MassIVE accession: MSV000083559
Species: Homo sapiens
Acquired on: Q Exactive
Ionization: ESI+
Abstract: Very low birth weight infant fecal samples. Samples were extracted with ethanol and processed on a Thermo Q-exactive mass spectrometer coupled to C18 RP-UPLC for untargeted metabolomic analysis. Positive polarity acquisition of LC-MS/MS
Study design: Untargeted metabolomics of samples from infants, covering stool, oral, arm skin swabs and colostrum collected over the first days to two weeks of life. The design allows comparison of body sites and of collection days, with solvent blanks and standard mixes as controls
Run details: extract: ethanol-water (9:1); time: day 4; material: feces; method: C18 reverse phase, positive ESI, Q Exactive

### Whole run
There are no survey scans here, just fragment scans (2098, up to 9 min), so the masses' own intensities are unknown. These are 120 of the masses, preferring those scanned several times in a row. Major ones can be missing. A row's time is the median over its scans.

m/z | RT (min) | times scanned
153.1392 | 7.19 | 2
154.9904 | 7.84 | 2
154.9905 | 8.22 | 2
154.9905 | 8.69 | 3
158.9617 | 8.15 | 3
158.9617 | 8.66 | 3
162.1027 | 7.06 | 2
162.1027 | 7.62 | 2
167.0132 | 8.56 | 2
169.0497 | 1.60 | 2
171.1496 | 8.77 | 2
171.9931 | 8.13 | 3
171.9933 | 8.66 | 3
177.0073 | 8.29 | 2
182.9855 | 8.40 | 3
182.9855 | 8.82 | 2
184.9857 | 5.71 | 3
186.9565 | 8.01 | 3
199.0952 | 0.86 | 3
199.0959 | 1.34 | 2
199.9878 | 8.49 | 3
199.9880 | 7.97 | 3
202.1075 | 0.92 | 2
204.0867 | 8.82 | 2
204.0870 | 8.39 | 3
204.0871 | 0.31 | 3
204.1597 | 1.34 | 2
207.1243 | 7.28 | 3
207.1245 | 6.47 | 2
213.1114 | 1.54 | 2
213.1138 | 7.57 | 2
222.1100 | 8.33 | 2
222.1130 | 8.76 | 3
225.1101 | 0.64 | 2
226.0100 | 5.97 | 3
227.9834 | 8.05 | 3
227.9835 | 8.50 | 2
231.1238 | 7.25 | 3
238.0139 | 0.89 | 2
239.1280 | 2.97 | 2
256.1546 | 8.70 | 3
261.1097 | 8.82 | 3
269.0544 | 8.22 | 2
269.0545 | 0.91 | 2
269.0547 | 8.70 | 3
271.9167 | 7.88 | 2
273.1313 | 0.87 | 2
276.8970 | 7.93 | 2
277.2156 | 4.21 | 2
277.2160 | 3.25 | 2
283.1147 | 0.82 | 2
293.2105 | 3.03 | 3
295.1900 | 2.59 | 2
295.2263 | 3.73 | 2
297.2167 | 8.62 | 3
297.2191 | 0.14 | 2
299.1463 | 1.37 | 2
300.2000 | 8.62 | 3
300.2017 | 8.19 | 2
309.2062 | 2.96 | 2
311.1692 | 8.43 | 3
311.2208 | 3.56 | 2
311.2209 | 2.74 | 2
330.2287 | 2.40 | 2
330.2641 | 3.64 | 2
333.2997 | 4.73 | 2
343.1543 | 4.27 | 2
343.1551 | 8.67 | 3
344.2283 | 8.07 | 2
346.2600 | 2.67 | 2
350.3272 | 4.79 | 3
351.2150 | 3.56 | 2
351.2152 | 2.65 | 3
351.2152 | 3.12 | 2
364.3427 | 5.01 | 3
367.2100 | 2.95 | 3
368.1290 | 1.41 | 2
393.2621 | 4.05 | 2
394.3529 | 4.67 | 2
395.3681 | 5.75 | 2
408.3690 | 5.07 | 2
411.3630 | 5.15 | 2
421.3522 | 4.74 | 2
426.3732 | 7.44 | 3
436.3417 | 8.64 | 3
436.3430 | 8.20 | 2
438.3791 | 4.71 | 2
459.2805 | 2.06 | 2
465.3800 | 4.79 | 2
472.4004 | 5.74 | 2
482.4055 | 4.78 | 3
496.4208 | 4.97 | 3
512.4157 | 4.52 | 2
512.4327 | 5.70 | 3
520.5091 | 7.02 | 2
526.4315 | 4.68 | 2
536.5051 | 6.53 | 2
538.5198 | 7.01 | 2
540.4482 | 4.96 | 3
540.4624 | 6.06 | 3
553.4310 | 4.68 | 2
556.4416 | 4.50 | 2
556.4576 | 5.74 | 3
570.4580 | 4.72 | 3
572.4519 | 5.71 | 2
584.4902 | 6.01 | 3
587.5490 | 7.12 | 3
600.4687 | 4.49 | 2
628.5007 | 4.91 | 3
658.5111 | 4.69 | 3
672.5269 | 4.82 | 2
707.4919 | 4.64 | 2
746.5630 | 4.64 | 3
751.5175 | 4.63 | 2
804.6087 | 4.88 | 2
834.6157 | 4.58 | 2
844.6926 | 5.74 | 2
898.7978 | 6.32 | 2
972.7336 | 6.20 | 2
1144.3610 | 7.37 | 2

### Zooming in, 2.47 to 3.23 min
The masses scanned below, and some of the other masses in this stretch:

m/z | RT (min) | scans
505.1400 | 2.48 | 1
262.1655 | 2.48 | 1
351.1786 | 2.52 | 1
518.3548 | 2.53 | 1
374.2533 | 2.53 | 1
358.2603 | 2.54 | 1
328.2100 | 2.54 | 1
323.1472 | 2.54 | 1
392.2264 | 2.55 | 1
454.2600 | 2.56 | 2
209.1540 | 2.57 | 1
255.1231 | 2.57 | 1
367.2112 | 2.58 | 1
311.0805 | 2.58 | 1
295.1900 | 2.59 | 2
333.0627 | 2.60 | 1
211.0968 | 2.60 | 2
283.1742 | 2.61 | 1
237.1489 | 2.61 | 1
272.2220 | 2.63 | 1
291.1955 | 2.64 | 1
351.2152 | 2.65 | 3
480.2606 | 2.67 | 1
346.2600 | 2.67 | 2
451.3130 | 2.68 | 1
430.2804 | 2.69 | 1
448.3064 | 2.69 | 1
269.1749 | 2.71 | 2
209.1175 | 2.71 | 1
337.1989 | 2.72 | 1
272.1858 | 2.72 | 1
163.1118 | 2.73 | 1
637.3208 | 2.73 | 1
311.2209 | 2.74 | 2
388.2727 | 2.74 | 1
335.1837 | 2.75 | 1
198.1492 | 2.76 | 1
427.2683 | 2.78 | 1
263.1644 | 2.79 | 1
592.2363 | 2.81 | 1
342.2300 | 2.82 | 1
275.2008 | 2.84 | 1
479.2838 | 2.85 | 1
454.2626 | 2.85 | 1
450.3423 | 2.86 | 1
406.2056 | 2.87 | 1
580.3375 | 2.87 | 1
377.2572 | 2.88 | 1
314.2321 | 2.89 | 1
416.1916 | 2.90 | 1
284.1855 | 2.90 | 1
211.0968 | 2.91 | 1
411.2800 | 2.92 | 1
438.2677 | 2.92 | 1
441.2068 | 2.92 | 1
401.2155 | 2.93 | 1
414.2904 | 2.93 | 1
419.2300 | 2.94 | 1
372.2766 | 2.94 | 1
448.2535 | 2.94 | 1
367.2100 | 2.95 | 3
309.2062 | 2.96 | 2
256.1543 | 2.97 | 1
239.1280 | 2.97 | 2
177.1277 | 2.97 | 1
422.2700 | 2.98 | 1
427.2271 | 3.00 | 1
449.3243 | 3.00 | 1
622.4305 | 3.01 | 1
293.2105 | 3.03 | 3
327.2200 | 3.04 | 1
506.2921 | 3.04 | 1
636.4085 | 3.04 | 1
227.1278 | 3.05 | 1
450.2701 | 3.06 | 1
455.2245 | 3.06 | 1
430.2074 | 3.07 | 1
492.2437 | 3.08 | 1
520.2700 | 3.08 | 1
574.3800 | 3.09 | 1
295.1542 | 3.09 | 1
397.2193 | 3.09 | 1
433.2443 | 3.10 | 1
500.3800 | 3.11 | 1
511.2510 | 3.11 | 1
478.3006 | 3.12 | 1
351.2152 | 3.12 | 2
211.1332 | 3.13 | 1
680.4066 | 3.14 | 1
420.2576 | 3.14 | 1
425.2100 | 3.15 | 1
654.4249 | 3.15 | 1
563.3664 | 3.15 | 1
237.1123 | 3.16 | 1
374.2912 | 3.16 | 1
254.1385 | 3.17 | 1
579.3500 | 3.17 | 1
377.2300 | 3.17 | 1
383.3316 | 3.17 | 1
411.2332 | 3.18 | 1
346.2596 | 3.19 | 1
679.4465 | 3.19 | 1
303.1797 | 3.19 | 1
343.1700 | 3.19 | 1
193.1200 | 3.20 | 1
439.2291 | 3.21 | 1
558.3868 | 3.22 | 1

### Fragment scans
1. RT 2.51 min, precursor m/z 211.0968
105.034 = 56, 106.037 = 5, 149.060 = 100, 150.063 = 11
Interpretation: [M+H]+ of C11H14O4; a weak lead is 2-(2-Hydroxyethoxy)ethyl benzoate, O=C(OCCOCCO)c1ccccc1 or something close to it. Confidence 0.52. Class: Benzene and substituted derivatives.
Peak formulas, by exact mass:
  105.034 C7H5O+
  149.060 C9H9O2+ (C2H6O2 lost)
Chance of each structure for C11H14O4 [M+H]+:
  2-(2-Hydroxyethoxy)ethyl benzoate, O=C(OCCOCCO)c1ccccc1, p=0.44
  something else, p=0.56

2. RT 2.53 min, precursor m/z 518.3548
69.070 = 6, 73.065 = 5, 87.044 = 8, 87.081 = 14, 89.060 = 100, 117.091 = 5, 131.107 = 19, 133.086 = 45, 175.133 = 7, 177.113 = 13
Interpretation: Ion C23H52NO11+, likely [M+NH4]+ of C23H48O11; structure open. Confidence 0.98. Class: Organooxygen compounds.
Peak formulas, by exact mass:
  69.070 C5H9+
  73.065 C4H9O+
  87.044 C4H7O2+
  87.081 C5H11O+
  89.060 C4H9O2+
  117.091 C6H13O2+
  131.107 C7H15O2+
  133.086 C6H13O3+
  175.133 C9H19O3+
  177.113 C8H17O4+
Chance of each structure for C23H48O11 [M+NH4]+:
  CCCOCCOCCOCCOCCOCCOCCOCCOCCOCCOCCO, p=0.22
  CC(C)OCCOCCOCCOCCOCCOCCOCCOCCOCCOCCO, p=0.18
  something else, p=0.60

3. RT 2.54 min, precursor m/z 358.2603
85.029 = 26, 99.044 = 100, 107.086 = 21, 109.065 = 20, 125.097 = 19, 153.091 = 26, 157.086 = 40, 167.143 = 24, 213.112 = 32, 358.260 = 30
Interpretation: Ion C19H36NO5+, likely [M+NH4]+ of C19H32O5; structure open. This scan alone may not settle the call. Confidence 0.70.
Peak formulas, by exact mass:
  85.029 C4H5O2+
  99.044 C5H7O2+
  107.086 C8H11+
  109.065 C7H9O+
  125.097 C8H13O+
  153.091 C9H13O2+
  157.086 C8H13O3+
  167.143 C11H19O+
  213.112 C11H17O4+
  358.260 precursor

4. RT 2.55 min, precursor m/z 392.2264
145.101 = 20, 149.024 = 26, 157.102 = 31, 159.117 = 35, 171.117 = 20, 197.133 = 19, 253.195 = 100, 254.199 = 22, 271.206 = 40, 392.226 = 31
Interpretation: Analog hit: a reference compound | CC(C=CC1=C(C)CCCC1(C)C)=CC=CC(C)=CCN(C)CCS(=O)(=O)O | [M+H]+ | delta -16.0313 | -CH4. 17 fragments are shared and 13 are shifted. Likely C22H33NO3S, observed as [M+H]+. The formula is firmer than the structure.
Peak formulas, by exact mass:
  145.101 C11H13+
  157.102 C12H13+
  159.117 C12H15+
  171.117 C13H15+
  197.133 C15H17+
  253.195 C19H25+
  392.226 precursor

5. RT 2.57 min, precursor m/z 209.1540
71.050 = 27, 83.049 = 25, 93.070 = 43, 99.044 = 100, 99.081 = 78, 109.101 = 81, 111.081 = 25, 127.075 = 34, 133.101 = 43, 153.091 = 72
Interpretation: Ion C13H21O2+, likely [M+H]+ of C13H20O2; structure open. Confidence 0.82.
Peak formulas, by exact mass:
  71.050 C4H7O+
  83.049 C5H7O+
  93.070 C7H9+
  99.044 C5H7O2+
  99.081 C6H11O+
  109.101 C8H13+
  111.081 C7H11O+ (C6H10O lost)
  127.075 C7H11O2+ (C6H10 lost)
  133.101 C10H13+ (C3H8O2 lost)
  153.091 C9H13O2+ (C4H8 lost)

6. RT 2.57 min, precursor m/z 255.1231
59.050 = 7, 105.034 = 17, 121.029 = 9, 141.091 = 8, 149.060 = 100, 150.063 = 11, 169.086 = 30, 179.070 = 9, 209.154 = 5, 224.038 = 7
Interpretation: Tentatively 2-[2-(2-hydroxyethoxy)ethoxy]ethyl benzoate, O=C(OCCOCCOCCO)c1ccccc1 (C13H18O5, [M+H]+). Confidence 0.60. Class: Benzene and substituted derivatives.
Peak formulas, by exact mass:
  59.050 C3H7O+
  105.034 C7H5O+
  121.029 C7H5O2+
  141.091 C8H13O2+
  149.060 C9H9O2+
  169.086 C9H13O3+ (C4H6O2 lost)
  179.070 C10H11O3+ (C3H8O2 lost)
Chance of each structure for C13H18O5 [M+H]+:
  2-[2-(2-hydroxyethoxy)ethoxy]ethyl benzoate, O=C(OCCOCCOCCO)c1ccccc1, p=0.60
  something else, p=0.40

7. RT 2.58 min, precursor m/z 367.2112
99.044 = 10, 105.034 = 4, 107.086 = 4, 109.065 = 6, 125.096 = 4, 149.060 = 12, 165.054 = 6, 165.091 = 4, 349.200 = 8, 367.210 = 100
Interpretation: Ion C20H31O6+, likely [M+H]+ of C20H30O6; structure open. Confidence 0.78.
Peak formulas, by exact mass:
  99.044 C5H7O2+
  105.034 C7H5O+
  107.086 C8H11+
  109.065 C7H9O+
  125.096 C8H13O+
  149.060 C9H9O2+
  165.054 C9H9O3+
  165.091 C10H13O2+
  349.200 C20H29O5+ (H2O lost)
  367.210 precursor

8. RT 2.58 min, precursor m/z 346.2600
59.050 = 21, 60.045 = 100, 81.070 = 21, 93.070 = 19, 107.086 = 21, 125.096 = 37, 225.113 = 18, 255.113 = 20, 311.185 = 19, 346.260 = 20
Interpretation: Ion formula probably C18H36NO5+. This scan alone may not settle the call. Confidence 0.70.
Peak formulas, by exact mass:
  59.050 C3H7O+
  81.070 C6H9+
  93.070 C7H9+
  107.086 C8H11+
  125.096 C8H13O+
  346.260 precursor

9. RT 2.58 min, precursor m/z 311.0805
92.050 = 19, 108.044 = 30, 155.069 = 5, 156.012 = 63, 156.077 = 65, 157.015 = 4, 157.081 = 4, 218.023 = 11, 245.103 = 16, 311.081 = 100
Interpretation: Putatively Sulfadimethoxine (C12H14N4O4S, [M+H]+): COc1cc(NS(=O)(=O)c2ccc(N)cc2)nc(OC)n1 Could also be Sulfadoxine (COc1ncnc(NS(=O)(=O)c2ccc(N)cc2)c1OC).
Peak formulas, by exact mass:
  92.050 C6H6N+
  108.044 C6H6NO+
  156.012 C6H6NO2S+
  156.077 C6H10N3O2+
  218.023 C6H8N3O4S+ (C6H7N lost)
  245.103 C12H13N4O2+ (H2O2S lost)
  311.081 precursor

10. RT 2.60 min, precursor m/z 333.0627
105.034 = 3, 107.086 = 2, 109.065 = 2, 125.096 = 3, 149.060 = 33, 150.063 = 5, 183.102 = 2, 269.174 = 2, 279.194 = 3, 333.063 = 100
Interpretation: Appears at about the same time as scan 9, and together they fit one molecule, C12H14N4O4S, as [M+H]+ there and [M+Na]+ here. [M+Na]+ of C12H14N4O4S; a weak lead is Sulfadimethoxine, COc1cc(NS(=O)(=O)c2ccc(N)cc2)nc(OC)n1 or something close to it. Another ion of the same compound would help confirm this. Confidence 0.70.
Peak formulas, by exact mass:
  105.034 C7H5O+
  107.086 C8H11+
  109.065 C7H9O+
  125.096 C8H13O+
  149.060 C9H9O2+
  333.063 precursor

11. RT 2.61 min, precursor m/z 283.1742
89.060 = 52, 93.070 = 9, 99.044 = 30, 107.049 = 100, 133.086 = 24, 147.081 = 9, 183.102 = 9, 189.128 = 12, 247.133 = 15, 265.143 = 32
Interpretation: [M+H]+ of C12H26O7, probably Hexaethylene glycol, OCCOCCOCCOCCOCCOCCO. This scan alone may not settle the call. Confidence 0.72.
Peak formulas, by exact mass:
  89.060 C4H9O2+ (*CCOCCO)
  93.070 C7H9+
  99.044 C5H7O2+
  107.049 C7H7O+
  133.086 C6H13O3+ (*CCOCCOCCO)
  147.081 C10H11O+
  183.102 C10H15O3+
Chance of each structure for C12H26O7 [M+H]+:
  Hexaethylene glycol, OCCOCCOCCOCCOCCOCCO, p=0.72
  something else, p=0.28

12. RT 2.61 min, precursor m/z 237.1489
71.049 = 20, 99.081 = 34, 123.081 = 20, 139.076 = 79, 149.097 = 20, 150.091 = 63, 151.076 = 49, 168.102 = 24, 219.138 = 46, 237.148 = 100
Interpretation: Ion C14H21O3+, likely [M+H]+ of C14H20O3; structure open. Confidence 0.85.
Peak formulas, by exact mass:
  71.049 C4H7O+
  99.081 C6H11O+
  123.081 C8H11O+
  139.076 C8H11O2+ (C6H10O lost)
  149.097 C10H13O+ (C4H8O2 lost)
  151.076 C9H11O2+ (C5H10O lost)
  219.138 C14H19O2+ (H2O lost)
  237.148 precursor

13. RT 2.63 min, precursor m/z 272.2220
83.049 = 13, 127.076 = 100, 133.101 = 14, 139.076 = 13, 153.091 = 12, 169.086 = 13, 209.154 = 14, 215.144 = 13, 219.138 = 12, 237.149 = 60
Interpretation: Ion C15H30NO3+, likely [M+NH4]+ of C15H26O3; structure open. Confidence 0.81.
Peak formulas, by exact mass:
  83.049 C5H7O+
  127.076 C7H11O2+
  133.101 C10H13+
  139.076 C8H11O2+
  209.154 C13H21O2+

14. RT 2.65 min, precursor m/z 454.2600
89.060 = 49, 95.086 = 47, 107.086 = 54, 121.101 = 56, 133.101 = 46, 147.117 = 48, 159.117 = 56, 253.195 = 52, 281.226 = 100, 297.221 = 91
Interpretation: By mass alone: 159.117 C12H15+, 147.117 C11H15+, 133.101 C10H13+, 121.101 C9H13+, 107.086 C8H11+, 95.086 C7H11+, 89.060 C4H9O2+. Ranked ion formulas (unconfirmed): C24H40NO5S+ 0.13. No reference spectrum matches.

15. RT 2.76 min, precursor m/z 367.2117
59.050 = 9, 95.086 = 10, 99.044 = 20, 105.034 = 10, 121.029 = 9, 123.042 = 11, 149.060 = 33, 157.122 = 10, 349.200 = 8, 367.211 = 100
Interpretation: Ion C20H31O6+, likely [M+H]+ of C20H30O6; structure open. Confidence 0.79.
Peak formulas, by exact mass:
  59.050 C3H7O+
  95.086 C7H11+
  99.044 C5H7O2+
  105.034 C7H5O+
  121.029 C7H5O2+
  149.060 C9H9O2+
  157.122 C9H17O2+
  349.200 C20H29O5+ (H2O lost)
  367.211 precursor

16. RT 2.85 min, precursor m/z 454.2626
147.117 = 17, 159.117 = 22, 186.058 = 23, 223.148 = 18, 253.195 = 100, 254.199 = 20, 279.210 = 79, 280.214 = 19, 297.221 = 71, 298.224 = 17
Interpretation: Ion C24H40NO5S+, likely [M+H]+ of C24H39NO5S; structure open. Confidence 0.73. Class: Steroids and steroid derivatives.
Peak formulas, by exact mass:
  147.117 C11H15+
  159.117 C12H15+
  186.058 C8H12NO2S+
  223.148 C17H19+
  253.195 C19H25+
  279.210 C21H27+
  297.221 C21H29O+

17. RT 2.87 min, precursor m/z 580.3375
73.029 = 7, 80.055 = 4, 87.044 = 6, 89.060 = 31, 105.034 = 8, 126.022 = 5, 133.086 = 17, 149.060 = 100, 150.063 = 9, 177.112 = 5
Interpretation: Tentatively O=C(OCCOCCOCCOCCOCCOCCOCCOCCOCCOCCO)c1ccccc1 (C27H46O12, [M+NH4]+). Confidence 0.70.
Peak formulas, by exact mass:
  73.029 C3H5O2+
  87.044 C4H7O2+
  89.060 C4H9O2+
  105.034 C7H5O+
  133.086 C6H13O3+
  149.060 C9H9O2+
  177.112 C8H17O4+
Chance of each structure for C27H46O12 [M+NH4]+:
  O=C(OCCOCCOCCOCCOCCOCCOCCOCCOCCOCCO)c1ccccc1, p=0.70
  something else, p=0.30

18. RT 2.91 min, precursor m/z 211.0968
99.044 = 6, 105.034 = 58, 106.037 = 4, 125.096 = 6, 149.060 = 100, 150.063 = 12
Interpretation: [M+H]+ of C11H14O4; a weak lead is 2-(2-Hydroxyethoxy)ethyl benzoate, O=C(OCCOCCO)c1ccccc1 or something close to it. Confidence 0.52. Class: Benzene and substituted derivatives.
Peak formulas, by exact mass:
  99.044 C5H7O2+
  105.034 C7H5O+
  125.096 C8H13O+ (C3H2O3 lost)
  149.060 C9H9O2+ (C2H6O2 lost)
Chance of each structure for C11H14O4 [M+H]+:
  2-(2-Hydroxyethoxy)ethyl benzoate, O=C(OCCOCCO)c1ccccc1, p=0.43
  something else, p=0.57

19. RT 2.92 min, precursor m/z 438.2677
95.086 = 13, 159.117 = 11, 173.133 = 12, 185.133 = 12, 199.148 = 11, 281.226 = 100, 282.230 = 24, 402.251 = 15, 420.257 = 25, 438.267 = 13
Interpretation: Ion C24H40NO4S+, likely [M+H]+ of C24H39NO4S; structure open. Confidence 0.86. Class: Steroids and steroid derivatives.
Peak formulas, by exact mass:
  95.086 C7H11+
  159.117 C12H15+
  173.133 C13H17+
  185.133 C14H17+
  199.148 C15H19+
  281.226 C21H29+
  420.257 C24H38NO3S+ (H2O lost)
  438.267 precursor

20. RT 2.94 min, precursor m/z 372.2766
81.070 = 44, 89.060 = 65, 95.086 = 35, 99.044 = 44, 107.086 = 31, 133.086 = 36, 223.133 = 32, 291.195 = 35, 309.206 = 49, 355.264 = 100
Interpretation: Ion C20H38NO5+, likely [M+NH4]+ of C20H34O5; structure open. Confidence 0.79.
Peak formulas, by exact mass:
  81.070 C6H9+
  95.086 C7H11+
  99.044 C5H7O2+
  107.086 C8H11+
  291.195 C18H27O3+
  309.206 C18H29O4+

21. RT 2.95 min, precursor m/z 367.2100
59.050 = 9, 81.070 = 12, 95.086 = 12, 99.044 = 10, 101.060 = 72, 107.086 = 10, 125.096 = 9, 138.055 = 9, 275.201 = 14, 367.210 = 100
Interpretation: Ion C20H31O6+, likely [M+H]+ of C20H30O6; structure open. This scan alone may not settle the call. Confidence 0.73.
Peak formulas, by exact mass:
  59.050 C3H7O+
  81.070 C6H9+
  95.086 C7H11+
  99.044 C5H7O2+
  101.060 C5H9O2+
  107.086 C8H11+
  125.096 C8H13O+
  275.201 C18H27O2+ (C2H4O4 lost)
  367.210 precursor

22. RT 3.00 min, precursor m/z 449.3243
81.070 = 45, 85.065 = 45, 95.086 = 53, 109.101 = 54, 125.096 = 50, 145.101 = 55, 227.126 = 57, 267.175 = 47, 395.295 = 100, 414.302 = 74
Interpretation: Precursor loses 3 H2O to 395.295. By mass alone: 145.101 C11H13+, 109.101 C8H13+, 95.086 C7H11+, 81.070 C6H9+. Formula: undetermined. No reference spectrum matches.

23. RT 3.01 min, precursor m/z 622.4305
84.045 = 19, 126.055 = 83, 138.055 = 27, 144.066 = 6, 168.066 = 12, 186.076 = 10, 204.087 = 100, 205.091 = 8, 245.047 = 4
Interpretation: Composition C35H60NO8+; not identified further. Confidence 0.96. Class: Steroids and steroid derivatives.
Peak formulas, by exact mass:
  84.045 C4H6NO+
  126.055 C6H8NO2+
  138.055 C7H8NO2+
  144.066 C6H10NO3+
  168.066 C8H10NO3+
  186.076 C8H12NO4+
  204.087 C8H14NO5+

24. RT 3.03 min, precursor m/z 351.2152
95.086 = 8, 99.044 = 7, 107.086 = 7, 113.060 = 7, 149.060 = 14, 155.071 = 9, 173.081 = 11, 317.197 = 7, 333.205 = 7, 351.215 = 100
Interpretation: Ion C18H32NaO5+, likely [M+Na]+ of C18H32O5; structure open. Confidence 0.74.
Peak formulas, by exact mass:
  95.086 C7H11+
  99.044 C5H7O2+
  107.086 C8H11+
  113.060 C6H9O2+
  149.060 C9H9O2+
  155.071 C8H11O3+
  173.081 C8H13O4+
  333.205 C18H30NaO4+ (H2O lost)
  351.215 precursor

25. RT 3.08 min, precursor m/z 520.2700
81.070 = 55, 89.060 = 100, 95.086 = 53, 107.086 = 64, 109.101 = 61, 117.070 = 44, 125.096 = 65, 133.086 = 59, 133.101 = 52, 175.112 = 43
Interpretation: By mass alone: 133.101 C10H13+, 117.070 C9H9+, 109.101 C8H13+, 107.086 C8H11+, 95.086 C7H11+, 89.060 C4H9O2+, 81.070 C6H9+. Formula: undetermined. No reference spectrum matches.

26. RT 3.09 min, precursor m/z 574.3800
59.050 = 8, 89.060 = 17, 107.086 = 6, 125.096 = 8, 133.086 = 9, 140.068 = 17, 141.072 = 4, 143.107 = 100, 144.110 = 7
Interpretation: By mass alone: 107.086 C8H11+, 89.060 C4H9O2+, 59.050 C3H7O+. Formula: undetermined. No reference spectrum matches.

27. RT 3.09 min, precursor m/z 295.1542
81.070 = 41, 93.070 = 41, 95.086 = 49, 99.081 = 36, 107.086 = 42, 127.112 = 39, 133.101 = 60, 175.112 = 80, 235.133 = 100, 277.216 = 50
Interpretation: Ion C16H23O5+, likely [M+H]+ of C16H22O5; structure open. Confidence 0.82.
Peak formulas, by exact mass:
  81.070 C6H9+
  93.070 C7H9+
  95.086 C7H11+
  99.081 C6H11O+
  107.086 C8H11+
  127.112 C8H15O+
  133.101 C10H13+
  175.112 C12H15O+
  235.133 C14H19O3+ (C2H4O2 lost)
Chance of each structure for C16H22O5 [M+H]+:
  CC(=O)OCC1=C2CCCC(OC(C)=O)C2(C)CCC1=O, p=0.06
  CC(=O)OCC1(C)C(C)C2C=C(C)C1C(OC(C)=O)C2=O, p=0.05
  CC(=O)OC1CCC(OC(C)=O)C2(C)CCC(=O)C(C)=C12, p=0.04
  something else, p=0.85

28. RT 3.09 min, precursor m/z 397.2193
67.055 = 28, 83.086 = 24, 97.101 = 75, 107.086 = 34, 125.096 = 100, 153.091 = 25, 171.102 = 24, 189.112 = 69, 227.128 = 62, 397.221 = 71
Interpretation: By mass alone: 107.086 C8H11+, 97.101 C7H13+, 83.086 C6H11+, 67.055 C5H7+. Ranked ion formulas (unconfirmed): C19H34NaO7+ 0.15. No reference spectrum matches.

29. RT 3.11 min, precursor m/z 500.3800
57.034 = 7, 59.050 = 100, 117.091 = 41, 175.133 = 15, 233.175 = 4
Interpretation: [M+NH4]+ of C24H50O9, probably PPG (8), CC(O)COC(C)COC(C)COC(C)COC(C)COC(C)COC(C)COC(C)CO. Confidence 0.72. Class: Organooxygen compounds.
Peak formulas, by exact mass:
  57.034 C3H5O+
  59.050 C3H7O+
  117.091 C6H13O2+
  175.133 C9H19O3+
  233.175 C12H25O4+
Chance of each structure for C24H50O9 [M+NH4]+:
  PPG (8), CC(O)COC(C)COC(C)COC(C)COC(C)COC(C)COC(C)COC(C)CO, p=0.72
  CC(O)COC(C)COC(C)COC(C)COCC(C)OCC(C)OCC(C)OCC(C)O, p=0.06
  something else, p=0.22

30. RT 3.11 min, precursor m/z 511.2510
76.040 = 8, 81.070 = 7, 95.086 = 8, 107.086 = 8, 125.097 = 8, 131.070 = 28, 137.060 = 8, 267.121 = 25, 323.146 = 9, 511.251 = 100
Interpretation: Ion formula probably C24H40NaO10+. Another ion of the same compound would help confirm this. Confidence 0.74.
Peak formulas, by exact mass:
  81.070 C6H9+
  95.086 C7H11+
  107.086 C8H11+
  125.097 C8H13O+
  131.070 C6H11O3+
  137.060 C8H9O2+
  267.121 C12H20NaO5+
  323.146 C15H24NaO6+
  511.251 precursor

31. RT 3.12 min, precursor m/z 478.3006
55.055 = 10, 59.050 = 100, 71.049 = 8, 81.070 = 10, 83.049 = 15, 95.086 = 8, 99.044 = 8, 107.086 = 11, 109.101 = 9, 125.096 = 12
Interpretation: Ion C23H44NO9+, likely [M+NH4]+ of C23H40O9; structure open. Confidence 0.85.
Peak formulas, by exact mass:
  55.055 C4H7+
  59.050 C3H7O+
  71.049 C4H7O+
  81.070 C6H9+
  83.049 C5H7O+
  95.086 C7H11+
  99.044 C5H7O2+
  107.086 C8H11+
  109.101 C8H13+
  125.096 C8H13O+

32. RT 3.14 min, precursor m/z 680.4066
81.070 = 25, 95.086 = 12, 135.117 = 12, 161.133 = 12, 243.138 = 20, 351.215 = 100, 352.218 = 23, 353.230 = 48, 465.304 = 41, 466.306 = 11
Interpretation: By mass alone: 161.133 C12H17+, 135.117 C10H15+, 95.086 C7H11+, 81.070 C6H9+. Formula: undetermined. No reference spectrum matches.

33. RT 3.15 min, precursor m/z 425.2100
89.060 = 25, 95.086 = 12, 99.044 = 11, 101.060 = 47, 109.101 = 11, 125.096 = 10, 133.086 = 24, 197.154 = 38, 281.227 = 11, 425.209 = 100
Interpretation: By mass alone: 109.101 C8H13+, 95.086 C7H11+, 89.060 C4H9O2+. Ranked ion formulas (unconfirmed): C22H34O6P+ 0.44. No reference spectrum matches.

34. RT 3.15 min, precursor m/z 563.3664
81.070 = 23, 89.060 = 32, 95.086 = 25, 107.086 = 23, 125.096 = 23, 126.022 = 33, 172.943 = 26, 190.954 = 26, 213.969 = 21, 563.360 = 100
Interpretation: By mass alone: 107.086 C8H11+, 95.086 C7H11+, 89.060 C4H9O2+, 81.070 C6H9+. Formula: undetermined. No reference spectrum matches.

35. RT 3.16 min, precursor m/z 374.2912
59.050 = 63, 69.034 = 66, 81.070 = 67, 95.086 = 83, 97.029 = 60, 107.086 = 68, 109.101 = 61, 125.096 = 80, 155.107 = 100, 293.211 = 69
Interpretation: Ion formula probably C20H40NO5+. Confidence 0.56.
Peak formulas, by exact mass:
  59.050 C3H7O+
  69.034 C4H5O+
  81.070 C6H9+
  95.086 C7H11+
  97.029 C5H5O2+
  107.086 C8H11+
  109.101 C8H13+
  125.096 C8H13O+
  155.107 C9H15O2+
  293.211 C18H29O3+

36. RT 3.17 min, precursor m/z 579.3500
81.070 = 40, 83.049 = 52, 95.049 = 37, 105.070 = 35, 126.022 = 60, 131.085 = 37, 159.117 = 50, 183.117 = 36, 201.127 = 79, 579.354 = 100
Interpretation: By mass alone: 159.117 C12H15+, 131.085 C10H11+, 105.070 C8H9+, 81.070 C6H9+. Formula: undetermined. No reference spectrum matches.

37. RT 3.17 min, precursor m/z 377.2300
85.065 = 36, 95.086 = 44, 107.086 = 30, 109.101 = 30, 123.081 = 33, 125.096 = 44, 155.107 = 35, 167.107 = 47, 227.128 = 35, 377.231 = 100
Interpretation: Ion formula probably C22H33O5+. This scan alone may not settle the call. Confidence 0.77.
Peak formulas, by exact mass:
  85.065 C5H9O+
  95.086 C7H11+
  107.086 C8H11+
  109.101 C8H13+
  123.081 C8H11O+
  125.096 C8H13O+
  155.107 C9H15O2+
  167.107 C10H15O2+
  227.128 C12H19O4+
  377.231 precursor

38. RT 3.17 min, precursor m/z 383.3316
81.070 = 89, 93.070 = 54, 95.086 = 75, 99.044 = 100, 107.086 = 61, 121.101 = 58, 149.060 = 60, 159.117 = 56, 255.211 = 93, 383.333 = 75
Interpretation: Ion formula probably C27H43O+. Confidence 0.77. Class: Steroids and steroid derivatives.
Peak formulas, by exact mass:
  81.070 C6H9+
  93.070 C7H9+
  95.086 C7H11+
  107.086 C8H11+
  121.101 C9H13+
  159.117 C12H15+
  255.211 C19H27+
  383.333 precursor

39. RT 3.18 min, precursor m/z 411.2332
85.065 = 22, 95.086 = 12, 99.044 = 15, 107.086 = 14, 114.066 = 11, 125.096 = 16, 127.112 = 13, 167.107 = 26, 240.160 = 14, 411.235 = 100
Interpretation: By mass alone: 107.086 C8H11+, 95.086 C7H11+. Ranked ion formulas (unconfirmed): C17H35N2O9+ 0.18. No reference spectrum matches.

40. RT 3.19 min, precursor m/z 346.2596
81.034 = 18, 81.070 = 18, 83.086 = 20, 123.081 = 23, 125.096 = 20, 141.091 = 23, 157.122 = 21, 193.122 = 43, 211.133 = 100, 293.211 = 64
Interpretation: Elutes with scan 24, and the two masses fit one molecule, C18H32O5, as [M+Na]+ there and [M+NH4]+ here. The ion is then C18H36NO5+.
Peak formulas, by exact mass:
  81.034 C5H5O+
  81.070 C6H9+
  83.086 C6H11+
  123.081 C8H11O+
  125.096 C8H13O+
  141.091 C8H13O2+
  157.122 C9H17O2+
  293.211 C18H29O3+ (2 H2O + NH3 lost)

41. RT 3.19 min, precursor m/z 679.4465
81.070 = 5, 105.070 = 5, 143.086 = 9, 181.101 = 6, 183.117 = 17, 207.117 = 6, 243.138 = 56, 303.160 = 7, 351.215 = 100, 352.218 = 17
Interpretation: Elutes with scan 24, and together they fit one molecule, C18H32O5, as [M+Na]+ there and [2M+Na]+ here. From this scan alone: By mass alone: 143.086 C11H11+, 105.070 C8H9+, 81.070 C6H9+. Formula: undetermined. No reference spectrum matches.

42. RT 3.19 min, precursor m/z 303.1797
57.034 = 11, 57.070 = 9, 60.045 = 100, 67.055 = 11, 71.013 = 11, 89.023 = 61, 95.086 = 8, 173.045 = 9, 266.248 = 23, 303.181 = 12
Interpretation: Ion formula probably C15H27O6+. Some main peaks are unassigned, so the spectrum may be mixed.

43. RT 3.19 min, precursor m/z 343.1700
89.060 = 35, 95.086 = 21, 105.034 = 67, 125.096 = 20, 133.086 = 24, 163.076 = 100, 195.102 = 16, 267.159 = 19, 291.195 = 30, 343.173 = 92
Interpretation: By mass alone: 95.086 C7H11+, 89.060 C4H9O2+. Formula: undetermined. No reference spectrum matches.

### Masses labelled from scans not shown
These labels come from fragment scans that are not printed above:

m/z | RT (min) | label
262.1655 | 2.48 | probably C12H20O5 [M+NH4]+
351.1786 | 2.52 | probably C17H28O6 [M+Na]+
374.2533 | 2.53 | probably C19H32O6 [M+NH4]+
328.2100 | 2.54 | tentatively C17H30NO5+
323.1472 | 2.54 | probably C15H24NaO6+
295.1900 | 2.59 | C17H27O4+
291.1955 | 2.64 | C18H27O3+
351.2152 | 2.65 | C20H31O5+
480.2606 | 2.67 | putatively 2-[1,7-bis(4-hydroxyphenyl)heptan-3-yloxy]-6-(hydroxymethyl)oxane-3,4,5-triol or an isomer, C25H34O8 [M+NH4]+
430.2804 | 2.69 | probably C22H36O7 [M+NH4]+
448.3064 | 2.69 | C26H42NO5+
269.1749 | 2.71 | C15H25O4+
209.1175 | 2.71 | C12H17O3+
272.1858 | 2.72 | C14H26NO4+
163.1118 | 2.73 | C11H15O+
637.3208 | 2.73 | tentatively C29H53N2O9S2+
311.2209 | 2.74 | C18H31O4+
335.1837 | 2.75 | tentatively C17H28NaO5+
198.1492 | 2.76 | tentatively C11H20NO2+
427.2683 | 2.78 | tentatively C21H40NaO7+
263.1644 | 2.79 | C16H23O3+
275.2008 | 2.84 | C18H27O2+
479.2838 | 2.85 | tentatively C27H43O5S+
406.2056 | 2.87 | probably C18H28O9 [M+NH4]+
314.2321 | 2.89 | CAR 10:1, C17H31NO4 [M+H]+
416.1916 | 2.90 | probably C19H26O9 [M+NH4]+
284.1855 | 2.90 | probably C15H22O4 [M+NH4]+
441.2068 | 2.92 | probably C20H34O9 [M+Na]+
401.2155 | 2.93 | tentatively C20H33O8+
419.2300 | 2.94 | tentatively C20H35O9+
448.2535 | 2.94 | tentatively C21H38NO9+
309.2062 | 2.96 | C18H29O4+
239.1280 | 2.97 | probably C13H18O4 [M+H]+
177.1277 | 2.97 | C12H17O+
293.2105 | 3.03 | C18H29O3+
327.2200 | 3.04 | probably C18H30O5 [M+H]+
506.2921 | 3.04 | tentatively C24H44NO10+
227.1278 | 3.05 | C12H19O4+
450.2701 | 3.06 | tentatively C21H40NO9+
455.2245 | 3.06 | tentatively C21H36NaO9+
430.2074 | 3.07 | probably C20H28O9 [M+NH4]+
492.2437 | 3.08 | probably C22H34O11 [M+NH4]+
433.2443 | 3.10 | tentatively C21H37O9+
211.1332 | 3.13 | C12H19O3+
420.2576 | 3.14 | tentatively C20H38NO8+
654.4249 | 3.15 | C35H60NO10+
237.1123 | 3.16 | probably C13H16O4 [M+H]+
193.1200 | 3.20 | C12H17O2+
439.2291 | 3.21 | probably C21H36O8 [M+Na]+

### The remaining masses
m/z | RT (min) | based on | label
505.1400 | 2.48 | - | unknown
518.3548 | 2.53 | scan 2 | probably C23H48O11 [M+NH4]+
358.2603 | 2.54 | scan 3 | probably C19H32O5 [M+NH4]+
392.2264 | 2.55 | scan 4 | probably C22H33NO3S [M+H]+
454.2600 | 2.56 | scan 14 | unknown
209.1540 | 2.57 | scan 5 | probably C13H20O2 [M+H]+
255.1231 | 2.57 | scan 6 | tentatively 2-[2-(2-hydroxyethoxy)ethoxy]ethyl benzoate, C13H18O5 [M+H]+, usually a lab contaminant
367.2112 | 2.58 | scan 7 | probably C20H30O6 [M+H]+
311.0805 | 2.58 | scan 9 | putatively Sulfadimethoxine or an isomer, C12H14N4O4S [M+H]+, often an added standard
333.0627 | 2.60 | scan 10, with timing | probably [M+Na]+ of the molecule that gives 311.0805 (putatively Sulfadimethoxine or an isomer), often an added standard
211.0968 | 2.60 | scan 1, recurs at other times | tentatively 2-(2-Hydroxyethoxy)ethyl benzoate or an isomer, C11H14O4 [M+H]+, usually a lab contaminant (perhaps background, or a peak's tail)
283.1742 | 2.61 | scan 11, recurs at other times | likely Hexaethylene glycol, C12H26O7 [M+H]+, usually a lab contaminant (perhaps background, or a peak's tail)
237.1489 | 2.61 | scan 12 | probably C14H20O3 [M+H]+
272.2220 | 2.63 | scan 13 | probably C15H26O3 [M+NH4]+
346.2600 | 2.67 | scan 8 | tentatively C18H36NO5+
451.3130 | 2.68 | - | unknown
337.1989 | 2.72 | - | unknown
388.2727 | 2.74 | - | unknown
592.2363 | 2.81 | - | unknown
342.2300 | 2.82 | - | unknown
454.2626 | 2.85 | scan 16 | probably C24H39NO5S [M+H]+
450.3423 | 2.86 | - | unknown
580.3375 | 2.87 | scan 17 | tentatively O=C(OCCOCCOCCOCCOCCOCCOCCOCCOCCOCCO)c1ccccc1, C27H46O12 [M+NH4]+, usually a lab contaminant
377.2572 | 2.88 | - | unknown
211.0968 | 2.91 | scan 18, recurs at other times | tentatively 2-(2-Hydroxyethoxy)ethyl benzoate or an isomer, C11H14O4 [M+H]+, usually a lab contaminant (perhaps background, or a peak's tail)
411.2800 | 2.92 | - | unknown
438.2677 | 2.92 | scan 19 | probably C24H39NO4S [M+H]+
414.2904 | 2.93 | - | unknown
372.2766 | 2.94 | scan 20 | probably C20H34O5 [M+NH4]+
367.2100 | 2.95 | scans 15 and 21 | probably C20H30O6 [M+H]+
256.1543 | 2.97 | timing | probably [M+NH4]+ of the molecule that gives 239.1280 (C13H18O4)
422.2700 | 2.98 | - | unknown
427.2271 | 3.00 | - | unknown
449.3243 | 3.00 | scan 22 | unknown
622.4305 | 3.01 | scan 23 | C35H60NO8+
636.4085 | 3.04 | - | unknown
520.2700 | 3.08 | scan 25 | unknown
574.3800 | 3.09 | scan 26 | unknown
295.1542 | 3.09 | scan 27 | probably C16H22O5 [M+H]+
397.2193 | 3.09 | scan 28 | unknown
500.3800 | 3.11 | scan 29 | likely PPG (8), C24H50O9 [M+NH4]+, usually a lab contaminant
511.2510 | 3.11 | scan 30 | tentatively C24H40NaO10+
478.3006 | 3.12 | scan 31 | probably C23H40O9 [M+NH4]+
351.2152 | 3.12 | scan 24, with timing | probably [M+Na]+ of the molecule that gives 346.2596 (C18H32O5)
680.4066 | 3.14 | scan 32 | unknown
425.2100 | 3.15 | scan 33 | unknown
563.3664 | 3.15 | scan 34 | unknown
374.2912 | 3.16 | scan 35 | tentatively C20H40NO5+
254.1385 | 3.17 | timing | probably [M+NH4]+ of the molecule that gives 237.1123 (C13H16O4)
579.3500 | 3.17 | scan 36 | unknown
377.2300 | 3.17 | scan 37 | tentatively C22H33O5+
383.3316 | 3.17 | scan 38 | tentatively C27H43O+
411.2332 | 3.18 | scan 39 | unknown
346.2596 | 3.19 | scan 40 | probably C18H32O5 [M+NH4]+
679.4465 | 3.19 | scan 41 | unknown
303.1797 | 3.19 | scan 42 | tentatively C15H27O6+ (the spectrum may be mixed)
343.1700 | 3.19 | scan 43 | unknown
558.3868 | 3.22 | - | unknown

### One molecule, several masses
- At 2.58 min, 2 masses probably come from one molecule, putatively Sulfadimethoxine or an isomer (C12H14N4O4S), often an added standard: 311.0805 [M+H]+ and 333.0627 [M+Na]+.
- At 2.97 min, 2 masses probably come from one molecule, C13H18O4: 239.1280 [M+H]+ and 256.1543 [M+NH4]+.
- At 3.16 min, 2 masses probably come from one molecule, C13H16O4: 237.1123 [M+H]+ and 254.1385 [M+NH4]+.
- At 3.19 min, 2 masses probably come from one molecule, C18H32O5: 346.2596 [M+NH4]+ and 351.2152 [M+Na]+.